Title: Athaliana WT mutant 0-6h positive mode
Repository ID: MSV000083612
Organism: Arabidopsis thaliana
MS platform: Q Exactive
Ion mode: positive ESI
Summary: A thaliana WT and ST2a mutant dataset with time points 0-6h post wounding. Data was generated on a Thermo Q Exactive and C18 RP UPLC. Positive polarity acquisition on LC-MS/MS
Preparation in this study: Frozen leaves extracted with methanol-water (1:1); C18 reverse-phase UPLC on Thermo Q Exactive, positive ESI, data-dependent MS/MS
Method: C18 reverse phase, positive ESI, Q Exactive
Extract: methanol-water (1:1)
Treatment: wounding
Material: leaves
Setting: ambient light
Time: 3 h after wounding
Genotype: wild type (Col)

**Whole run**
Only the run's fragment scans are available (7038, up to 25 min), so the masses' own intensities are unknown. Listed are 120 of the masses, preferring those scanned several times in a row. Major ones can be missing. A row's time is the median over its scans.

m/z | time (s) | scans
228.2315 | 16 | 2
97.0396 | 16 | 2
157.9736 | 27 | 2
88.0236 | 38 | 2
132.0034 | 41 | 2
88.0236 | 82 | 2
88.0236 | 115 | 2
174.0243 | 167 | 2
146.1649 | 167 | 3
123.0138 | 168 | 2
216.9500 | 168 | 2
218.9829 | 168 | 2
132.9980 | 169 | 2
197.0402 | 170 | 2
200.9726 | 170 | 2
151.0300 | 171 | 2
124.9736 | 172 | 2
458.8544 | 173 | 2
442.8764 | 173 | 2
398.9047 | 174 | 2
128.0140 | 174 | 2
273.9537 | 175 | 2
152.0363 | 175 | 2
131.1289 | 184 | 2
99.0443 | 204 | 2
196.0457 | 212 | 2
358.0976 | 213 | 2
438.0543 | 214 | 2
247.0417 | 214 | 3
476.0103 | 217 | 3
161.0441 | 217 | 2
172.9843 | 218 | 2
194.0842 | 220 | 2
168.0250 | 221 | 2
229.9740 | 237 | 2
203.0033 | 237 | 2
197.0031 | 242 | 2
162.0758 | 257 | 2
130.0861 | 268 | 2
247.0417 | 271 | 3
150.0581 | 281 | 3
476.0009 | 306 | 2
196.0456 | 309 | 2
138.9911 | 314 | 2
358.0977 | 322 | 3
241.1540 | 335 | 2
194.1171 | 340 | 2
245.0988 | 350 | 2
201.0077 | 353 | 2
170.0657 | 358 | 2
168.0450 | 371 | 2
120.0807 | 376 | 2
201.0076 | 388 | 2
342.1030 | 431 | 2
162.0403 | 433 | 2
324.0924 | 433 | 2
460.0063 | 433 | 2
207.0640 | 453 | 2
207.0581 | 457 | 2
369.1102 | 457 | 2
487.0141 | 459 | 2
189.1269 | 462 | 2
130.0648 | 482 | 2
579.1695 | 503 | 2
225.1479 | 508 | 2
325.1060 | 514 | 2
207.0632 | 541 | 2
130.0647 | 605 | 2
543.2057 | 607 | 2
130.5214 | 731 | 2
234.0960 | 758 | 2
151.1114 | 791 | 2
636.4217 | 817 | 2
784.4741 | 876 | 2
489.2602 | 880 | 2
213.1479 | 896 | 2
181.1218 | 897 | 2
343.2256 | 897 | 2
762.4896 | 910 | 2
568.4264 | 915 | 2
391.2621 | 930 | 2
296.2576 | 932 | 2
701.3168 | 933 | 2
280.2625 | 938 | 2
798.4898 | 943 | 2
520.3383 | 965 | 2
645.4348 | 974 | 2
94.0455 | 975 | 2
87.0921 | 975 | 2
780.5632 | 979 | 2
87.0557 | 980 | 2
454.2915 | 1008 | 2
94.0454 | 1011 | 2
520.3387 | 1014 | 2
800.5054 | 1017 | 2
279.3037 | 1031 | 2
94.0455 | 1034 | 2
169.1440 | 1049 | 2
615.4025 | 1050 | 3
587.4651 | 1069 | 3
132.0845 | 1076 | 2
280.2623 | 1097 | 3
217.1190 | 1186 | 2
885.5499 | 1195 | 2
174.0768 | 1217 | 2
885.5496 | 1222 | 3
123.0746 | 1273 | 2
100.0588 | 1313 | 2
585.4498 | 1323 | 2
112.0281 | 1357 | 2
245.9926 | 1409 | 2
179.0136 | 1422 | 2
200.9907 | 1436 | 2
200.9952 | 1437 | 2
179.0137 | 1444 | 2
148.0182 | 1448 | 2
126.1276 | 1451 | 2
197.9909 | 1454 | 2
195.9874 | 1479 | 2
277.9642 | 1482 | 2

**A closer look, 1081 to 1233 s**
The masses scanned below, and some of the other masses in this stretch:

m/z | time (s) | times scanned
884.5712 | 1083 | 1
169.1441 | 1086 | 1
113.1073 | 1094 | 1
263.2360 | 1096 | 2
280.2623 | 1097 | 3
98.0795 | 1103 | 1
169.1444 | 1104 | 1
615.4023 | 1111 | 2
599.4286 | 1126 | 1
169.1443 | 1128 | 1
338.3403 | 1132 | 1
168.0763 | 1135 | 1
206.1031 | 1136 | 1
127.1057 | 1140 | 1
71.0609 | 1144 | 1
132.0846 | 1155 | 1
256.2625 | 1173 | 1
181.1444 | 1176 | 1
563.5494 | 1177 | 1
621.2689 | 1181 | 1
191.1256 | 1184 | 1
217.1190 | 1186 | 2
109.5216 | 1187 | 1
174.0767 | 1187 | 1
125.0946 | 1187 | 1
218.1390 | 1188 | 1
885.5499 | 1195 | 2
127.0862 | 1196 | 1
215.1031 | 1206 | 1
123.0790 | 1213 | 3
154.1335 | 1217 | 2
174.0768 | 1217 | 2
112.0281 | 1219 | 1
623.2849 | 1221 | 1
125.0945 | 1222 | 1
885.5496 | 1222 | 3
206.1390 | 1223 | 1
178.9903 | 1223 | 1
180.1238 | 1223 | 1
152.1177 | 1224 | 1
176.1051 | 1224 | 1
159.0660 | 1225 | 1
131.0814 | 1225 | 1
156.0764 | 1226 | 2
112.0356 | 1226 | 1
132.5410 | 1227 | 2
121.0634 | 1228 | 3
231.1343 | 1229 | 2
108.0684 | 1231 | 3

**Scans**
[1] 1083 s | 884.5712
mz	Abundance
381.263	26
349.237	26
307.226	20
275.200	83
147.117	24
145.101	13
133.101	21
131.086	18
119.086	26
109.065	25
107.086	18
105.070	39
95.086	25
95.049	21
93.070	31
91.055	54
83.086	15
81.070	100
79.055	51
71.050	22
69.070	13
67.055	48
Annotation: C47H82NO14+; most likely C47H78O14 as [M+NH4]+. No structure assigned.
Annotated peaks:
- m/z 67.055 C5H7+
- m/z 69.070 C5H9+
- m/z 71.050 C4H7O+
- m/z 79.055 C6H7+
- m/z 81.070 C6H9+
- m/z 83.086 C6H11+
- m/z 91.055 C7H7+
- m/z 93.070 C7H9+
- m/z 95.049 C6H7O+
- m/z 95.086 C7H11+
- m/z 105.070 C8H9+
- m/z 107.086 C8H11+
- m/z 109.065 C7H9O+
- m/z 119.086 C9H11+
- m/z 131.086 C10H11+
- m/z 133.101 C10H13+
- m/z 145.101 C11H13+
- m/z 147.117 C11H15+
- m/z 381.263 C22H37O5+

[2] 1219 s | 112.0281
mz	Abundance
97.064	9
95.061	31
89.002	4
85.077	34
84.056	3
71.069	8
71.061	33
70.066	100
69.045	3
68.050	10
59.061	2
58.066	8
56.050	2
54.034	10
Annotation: By mass alone: 54.034 C3H4N+.

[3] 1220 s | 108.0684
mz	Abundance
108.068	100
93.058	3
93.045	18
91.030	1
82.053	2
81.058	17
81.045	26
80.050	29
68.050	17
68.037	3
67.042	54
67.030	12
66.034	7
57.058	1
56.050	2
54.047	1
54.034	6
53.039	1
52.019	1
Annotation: Precursor loses HCN to 81.058. By mass alone: 93.045 C5H5N2+, 81.045 C4H5N2+, 80.050 C5H6N+, 68.050 C4H6N+, 67.030 C3H3N2+, 66.034 C4H4N+, 54.034 C3H4N+.

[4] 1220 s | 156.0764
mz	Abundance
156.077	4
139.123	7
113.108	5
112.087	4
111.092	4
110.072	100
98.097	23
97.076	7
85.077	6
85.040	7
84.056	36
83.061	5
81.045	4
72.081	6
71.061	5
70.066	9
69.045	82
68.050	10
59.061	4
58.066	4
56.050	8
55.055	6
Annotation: C6H10N3O2+; most likely C6H9N3O2 as [M+H]+. No structure assigned.
Ranked candidates for C6H9N3O2 [M+H]+:
- histidine, NC(Cc1c[nH]cn1)C(=O)O 0.14
- 3-(1-Pyrazolyl)-alanine, NC(Cn1cccn1)C(=O)O 0.07
- 2-(pyrazol-1-ylamino)propanoic acid, CC(Nn1cccn1)C(=O)O 0.07
- something else 0.72
Annotated peaks:
- m/z 55.055 C4H7+
- m/z 56.050 C3H6N+
- m/z 59.061 C2H7N2+ (loss of C4H3NO2)
- m/z 68.050 C4H6N+ (loss of C2H4N2O2)
- m/z 69.045 C3H5N2+ (loss of C3H5NO2)
- m/z 70.066 C4H8N+ (loss of C2H2N2O2)
- m/z 71.061 C3H7N2+ (loss of C3H3NO2)
- m/z 72.081 C4H10N+ (loss of C2N2O2)
- m/z 83.061 C4H7N2+ (loss of C2H3NO2)
- m/z 84.056 C3H6N3+ (loss of C3H4O2)
- m/z 85.040 C3H5N2O+ (loss of C3H5NO)
- m/z 85.077 C4H9N2+ (loss of C2HNO2)
- m/z 97.076 C5H9N2+ (loss of CHNO2)
- m/z 110.072 C5H8N3+ (loss of CH2O2)
- m/z 112.087 C5H10N3+ (loss of CO2)
- m/z 156.077 C6H10N3O2+ (precursor)

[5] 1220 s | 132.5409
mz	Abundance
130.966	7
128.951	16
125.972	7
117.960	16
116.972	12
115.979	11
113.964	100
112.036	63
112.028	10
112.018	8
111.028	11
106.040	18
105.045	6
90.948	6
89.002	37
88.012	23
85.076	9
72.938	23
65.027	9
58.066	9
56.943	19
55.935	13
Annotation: No confident match or formula.

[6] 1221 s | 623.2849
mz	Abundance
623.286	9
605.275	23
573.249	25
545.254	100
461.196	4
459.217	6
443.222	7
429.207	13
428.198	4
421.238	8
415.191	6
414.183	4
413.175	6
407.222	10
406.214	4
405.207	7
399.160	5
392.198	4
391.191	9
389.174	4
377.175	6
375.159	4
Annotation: Tentative composition C36H39N4O6+.
Ranked candidates for C36H38N4O6 [M+H]+:
- C=CC1=C(C)c2cc3nc(c(CC(=O)OC)c4[nH]c(cc5[nH]c(cc1n2)c(C)c5CC)c(C)c4C(=O)O)C(C=CC(=O)OC)C3C 0.10
- CCC1=C(C)C(=O)NC1=Cc1[nH]c(C#CC#Cc2[nH]c(C=C3NC(=O)C(C)=C3CC)c(C)c2CCC(=O)O)c(CCC(=O)O)c1C 0.06
- C=Cc1c(C)c2cc3nc(c(CC(=O)OC)c4nc(cc5[nH]c(cc1[nH]2)c(C)c5CC)C(C)=C4C(=O)OC)C(CCC(=O)O)=C3C 0.06
- something else 0.78
Annotated peaks:
- m/z 377.175 C24H25O4+
- m/z 391.191 C25H27O4+
- m/z 392.198 C23H26N3O3+
- m/z 399.160 C26H23O4+
- m/z 405.207 C26H29O4+
- m/z 406.214 C24H28N3O3+
- m/z 407.222 C26H31O4+
- m/z 413.175 C27H25O4+
- m/z 414.183 C25H24N3O3+
- m/z 415.191 C27H27O4+
- m/z 421.238 C27H33O4+
- m/z 429.207 C28H29O4+
- m/z 443.222 C29H31O4+
- m/z 459.217 C29H31O5+
- m/z 461.196 C28H29O6+
- m/z 573.249 C35H33N4O4+
- m/z 605.275 C36H37N4O5+ (loss of H2O)
- m/z 623.286 C36H39N4O6+ (precursor)

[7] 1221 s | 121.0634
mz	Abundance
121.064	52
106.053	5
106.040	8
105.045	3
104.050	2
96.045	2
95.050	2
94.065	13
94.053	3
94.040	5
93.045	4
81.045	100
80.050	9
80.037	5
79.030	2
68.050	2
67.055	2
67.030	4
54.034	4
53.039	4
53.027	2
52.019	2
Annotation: By mass alone: 106.040 C5H4N3+, 81.045 C4H5N2+, 80.050 C5H6N+.

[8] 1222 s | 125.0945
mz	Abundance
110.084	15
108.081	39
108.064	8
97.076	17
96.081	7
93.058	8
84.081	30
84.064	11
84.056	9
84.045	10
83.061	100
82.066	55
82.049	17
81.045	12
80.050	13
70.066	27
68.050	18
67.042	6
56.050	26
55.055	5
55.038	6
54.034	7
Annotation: By mass alone: 97.076 C5H9N2+, 96.081 C6H10N+, 84.081 C5H10N+, 84.056 C3H6N3+, 83.061 C4H7N2+, 82.066 C5H8N+, 81.045 C4H5N2+, 80.050 C5H6N+, 70.066 C4H8N+, 68.050 C4H6N+, 56.050 C3H6N+, 54.034 C3H4N+. Possible markers: 84.081 (lysine or pipecolate immonium), 70.066 (proline immonium).

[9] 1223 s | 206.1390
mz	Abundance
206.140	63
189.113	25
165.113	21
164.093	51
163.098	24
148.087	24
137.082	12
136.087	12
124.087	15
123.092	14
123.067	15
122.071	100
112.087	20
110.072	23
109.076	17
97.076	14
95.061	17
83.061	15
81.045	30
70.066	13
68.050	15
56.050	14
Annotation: Tentative composition C10H16N5+.
Annotated peaks:
- m/z 56.050 C3H6N+
- m/z 68.050 C4H6N+
- m/z 70.066 C4H8N+
- m/z 81.045 C4H5N2+
- m/z 83.061 C4H7N2+
- m/z 95.061 C5H7N2+
- m/z 97.076 C5H9N2+
- m/z 109.076 C6H9N2+ (loss of C4H7N3)
- m/z 110.072 C5H8N3+ (loss of C5H8N2)
- m/z 112.087 C5H10N3+ (loss of C5H6N2)
- m/z 122.071 C6H8N3+ (loss of C4H8N2)
- m/z 123.067 C5H7N4+ (loss of C5H9N)
- m/z 123.092 C7H11N2+ (loss of C3H5N3)
- m/z 124.087 C6H10N3+ (loss of C4H6N2)
- m/z 136.087 C7H10N3+ (loss of C3H6N2)
- m/z 137.082 C6H9N4+ (loss of C4H7N)
- m/z 148.087 C8H10N3+ (loss of C2H6N2)
- m/z 163.098 C8H11N4+ (loss of C2H5N)
- m/z 164.093 C7H10N5+ (loss of C3H6)
- m/z 165.113 C8H13N4+ (loss of C2H3N)
- m/z 189.113 C10H13N4+ (loss of NH3)
- m/z 206.140 C10H16N5+ (precursor)

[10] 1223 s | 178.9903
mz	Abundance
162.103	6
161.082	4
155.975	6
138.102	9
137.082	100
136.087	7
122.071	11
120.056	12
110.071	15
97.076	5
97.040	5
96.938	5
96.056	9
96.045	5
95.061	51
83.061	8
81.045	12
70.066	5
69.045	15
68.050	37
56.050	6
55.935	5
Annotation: Unknown.

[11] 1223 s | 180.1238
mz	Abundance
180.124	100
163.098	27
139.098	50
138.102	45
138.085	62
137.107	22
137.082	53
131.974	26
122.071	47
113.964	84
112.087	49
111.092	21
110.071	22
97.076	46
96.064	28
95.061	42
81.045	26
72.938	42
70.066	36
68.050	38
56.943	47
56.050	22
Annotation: Tentative composition C8H14N5+.
Annotated peaks:
- m/z 56.050 C3H6N+
- m/z 68.050 C4H6N+
- m/z 70.066 C4H8N+
- m/z 81.045 C4H5N2+ (loss of C4H9N3)
- m/z 95.061 C5H7N2+ (loss of C3H7N3)
- m/z 97.076 C5H9N2+ (loss of C3H5N3)
- m/z 110.071 C5H8N3+ (loss of C3H6N2)
- m/z 111.092 C6H11N2+ (loss of C2H3N3)
- m/z 112.087 C5H10N3+ (loss of C3H4N2)
- m/z 122.071 C6H8N3+ (loss of C2H6N2)
- m/z 137.082 C6H9N4+ (loss of C2H5N)
- m/z 138.102 C7H12N3+ (loss of CH2N2)
- m/z 139.098 C6H11N4+ (loss of C2H3N)
- m/z 163.098 C8H11N4+ (loss of NH3)
- m/z 180.124 C8H14N5+ (precursor)

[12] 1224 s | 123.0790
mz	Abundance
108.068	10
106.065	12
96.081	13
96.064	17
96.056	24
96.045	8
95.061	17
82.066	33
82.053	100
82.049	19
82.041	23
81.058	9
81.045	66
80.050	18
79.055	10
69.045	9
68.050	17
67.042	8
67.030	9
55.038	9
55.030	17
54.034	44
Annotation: By mass alone: 96.056 C4H6N3+, 95.061 C5H7N2+, 82.066 C5H8N+, 82.041 C3H4N3+, 81.045 C4H5N2+, 80.050 C5H6N+, 79.055 C6H7+, 69.045 C3H5N2+, 68.050 C4H6N+, 67.030 C3H3N2+, 55.030 C2H3N2+, 54.034 C3H4N+.

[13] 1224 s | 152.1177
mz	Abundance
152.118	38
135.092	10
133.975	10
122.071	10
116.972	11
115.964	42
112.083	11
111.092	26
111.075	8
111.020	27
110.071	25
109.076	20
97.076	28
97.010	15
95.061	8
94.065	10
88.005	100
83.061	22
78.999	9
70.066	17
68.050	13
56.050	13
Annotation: Tentative composition C8H14N3+.

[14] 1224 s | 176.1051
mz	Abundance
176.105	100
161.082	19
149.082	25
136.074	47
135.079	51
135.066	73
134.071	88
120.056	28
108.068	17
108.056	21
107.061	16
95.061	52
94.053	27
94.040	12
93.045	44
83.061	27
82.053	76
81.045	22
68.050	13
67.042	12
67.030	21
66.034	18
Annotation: By mass alone: 134.071 C7H8N3+, 120.056 C6H6N3+, 108.056 C5H6N3+, 107.061 C6H7N2+, 83.061 C4H7N2+, 68.050 C4H6N+, 66.034 C4H4N+.

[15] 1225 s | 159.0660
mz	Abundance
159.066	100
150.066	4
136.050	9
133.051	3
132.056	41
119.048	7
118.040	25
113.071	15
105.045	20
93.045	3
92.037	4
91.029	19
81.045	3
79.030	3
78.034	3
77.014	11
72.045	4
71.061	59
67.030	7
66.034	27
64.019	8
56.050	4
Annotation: Ion formula C8H7N4+; adduct and structure open.
Annotated peaks:
- m/z 64.019 C4H2N+ (loss of C4H5N3)
- m/z 66.034 C4H4N+ (loss of C4H3N3)
- m/z 67.030 C3H3N2+ (loss of C5H4N2)
- m/z 77.014 C4HN2+ (loss of C4H6N2)
- m/z 78.034 C5H4N+ (loss of C3H3N3)
- m/z 79.030 C4H3N2+ (loss of C4H4N2)
- m/z 81.045 C4H5N2+ (loss of C4H2N2)
- m/z 91.029 C5H3N2+ (loss of C3H4N2)
- m/z 93.045 C5H5N2+ (loss of C3H2N2)
- m/z 105.045 C6H5N2+ (loss of C2H2N2)
- m/z 118.040 C6H4N3+ (loss of C2H3N)
- m/z 119.048 C6H5N3+•
- m/z 132.056 C7H6N3+ (loss of HCN)
- m/z 133.051 C6H5N4+ (loss of C2H2)
- m/z 159.066 C8H7N4+ (precursor)

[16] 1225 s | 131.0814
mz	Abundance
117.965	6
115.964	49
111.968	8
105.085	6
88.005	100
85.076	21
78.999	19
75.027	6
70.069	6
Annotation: Tentative composition C5H11N2O2+. The call may need more than this one scan. Some main peaks are unassigned, so the spectrum may be mixed.

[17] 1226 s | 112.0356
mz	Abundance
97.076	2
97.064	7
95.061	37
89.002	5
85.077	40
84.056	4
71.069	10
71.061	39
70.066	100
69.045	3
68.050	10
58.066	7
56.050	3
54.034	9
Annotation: No confident match or formula.

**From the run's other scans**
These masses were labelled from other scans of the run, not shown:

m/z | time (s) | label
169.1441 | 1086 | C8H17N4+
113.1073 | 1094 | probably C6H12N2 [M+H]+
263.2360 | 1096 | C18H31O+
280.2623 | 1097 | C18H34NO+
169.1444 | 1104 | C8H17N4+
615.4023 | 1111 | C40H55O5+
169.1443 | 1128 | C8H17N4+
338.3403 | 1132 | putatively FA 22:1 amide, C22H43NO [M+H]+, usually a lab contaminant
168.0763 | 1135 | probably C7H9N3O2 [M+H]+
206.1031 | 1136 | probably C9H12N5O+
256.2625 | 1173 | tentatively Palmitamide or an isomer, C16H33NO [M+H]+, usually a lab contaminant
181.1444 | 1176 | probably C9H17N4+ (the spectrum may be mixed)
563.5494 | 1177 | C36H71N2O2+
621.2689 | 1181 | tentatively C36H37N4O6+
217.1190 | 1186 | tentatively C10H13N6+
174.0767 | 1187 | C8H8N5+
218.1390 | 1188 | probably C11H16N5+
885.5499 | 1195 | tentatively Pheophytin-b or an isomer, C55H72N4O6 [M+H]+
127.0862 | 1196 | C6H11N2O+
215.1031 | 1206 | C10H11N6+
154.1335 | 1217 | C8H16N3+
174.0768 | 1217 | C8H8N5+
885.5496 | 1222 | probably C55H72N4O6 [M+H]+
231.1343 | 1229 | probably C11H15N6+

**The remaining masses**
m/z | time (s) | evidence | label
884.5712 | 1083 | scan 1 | probably C47H78O14 [M+NH4]+
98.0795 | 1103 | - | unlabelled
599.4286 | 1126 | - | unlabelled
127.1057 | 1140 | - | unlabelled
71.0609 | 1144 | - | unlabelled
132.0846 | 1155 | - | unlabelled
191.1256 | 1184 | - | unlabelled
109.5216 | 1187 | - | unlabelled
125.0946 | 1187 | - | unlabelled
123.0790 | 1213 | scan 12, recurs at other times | unlabelled (perhaps background, or a peak's tail)
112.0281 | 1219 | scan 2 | unlabelled
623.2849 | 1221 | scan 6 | tentatively C36H39N4O6+
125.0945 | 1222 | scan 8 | unlabelled
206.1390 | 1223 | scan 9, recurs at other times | tentatively C10H16N5+ (perhaps background, or a peak's tail)
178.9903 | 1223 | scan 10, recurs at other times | unlabelled (perhaps background, or a peak's tail)
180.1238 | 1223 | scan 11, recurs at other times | tentatively C8H14N5+ (perhaps background, or a peak's tail)
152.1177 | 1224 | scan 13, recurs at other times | tentatively C8H14N3+ (perhaps background, or a peak's tail)
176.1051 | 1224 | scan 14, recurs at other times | unlabelled (perhaps background, or a peak's tail)
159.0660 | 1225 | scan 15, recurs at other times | C8H7N4+ (perhaps background, or a peak's tail)
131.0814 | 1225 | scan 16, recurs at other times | tentatively C5H11N2O2+ (the spectrum may be mixed) (perhaps background, or a peak's tail)
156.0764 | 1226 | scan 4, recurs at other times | probably C6H9N3O2 [M+H]+ (perhaps background, or a peak's tail)
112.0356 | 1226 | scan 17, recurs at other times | unlabelled (perhaps background, or a peak's tail)
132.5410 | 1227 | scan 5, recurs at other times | unlabelled (perhaps background, or a peak's tail)
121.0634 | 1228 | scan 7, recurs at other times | unlabelled (perhaps background, or a peak's tail)
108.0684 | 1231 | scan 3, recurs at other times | unlabelled (perhaps background, or a peak's tail)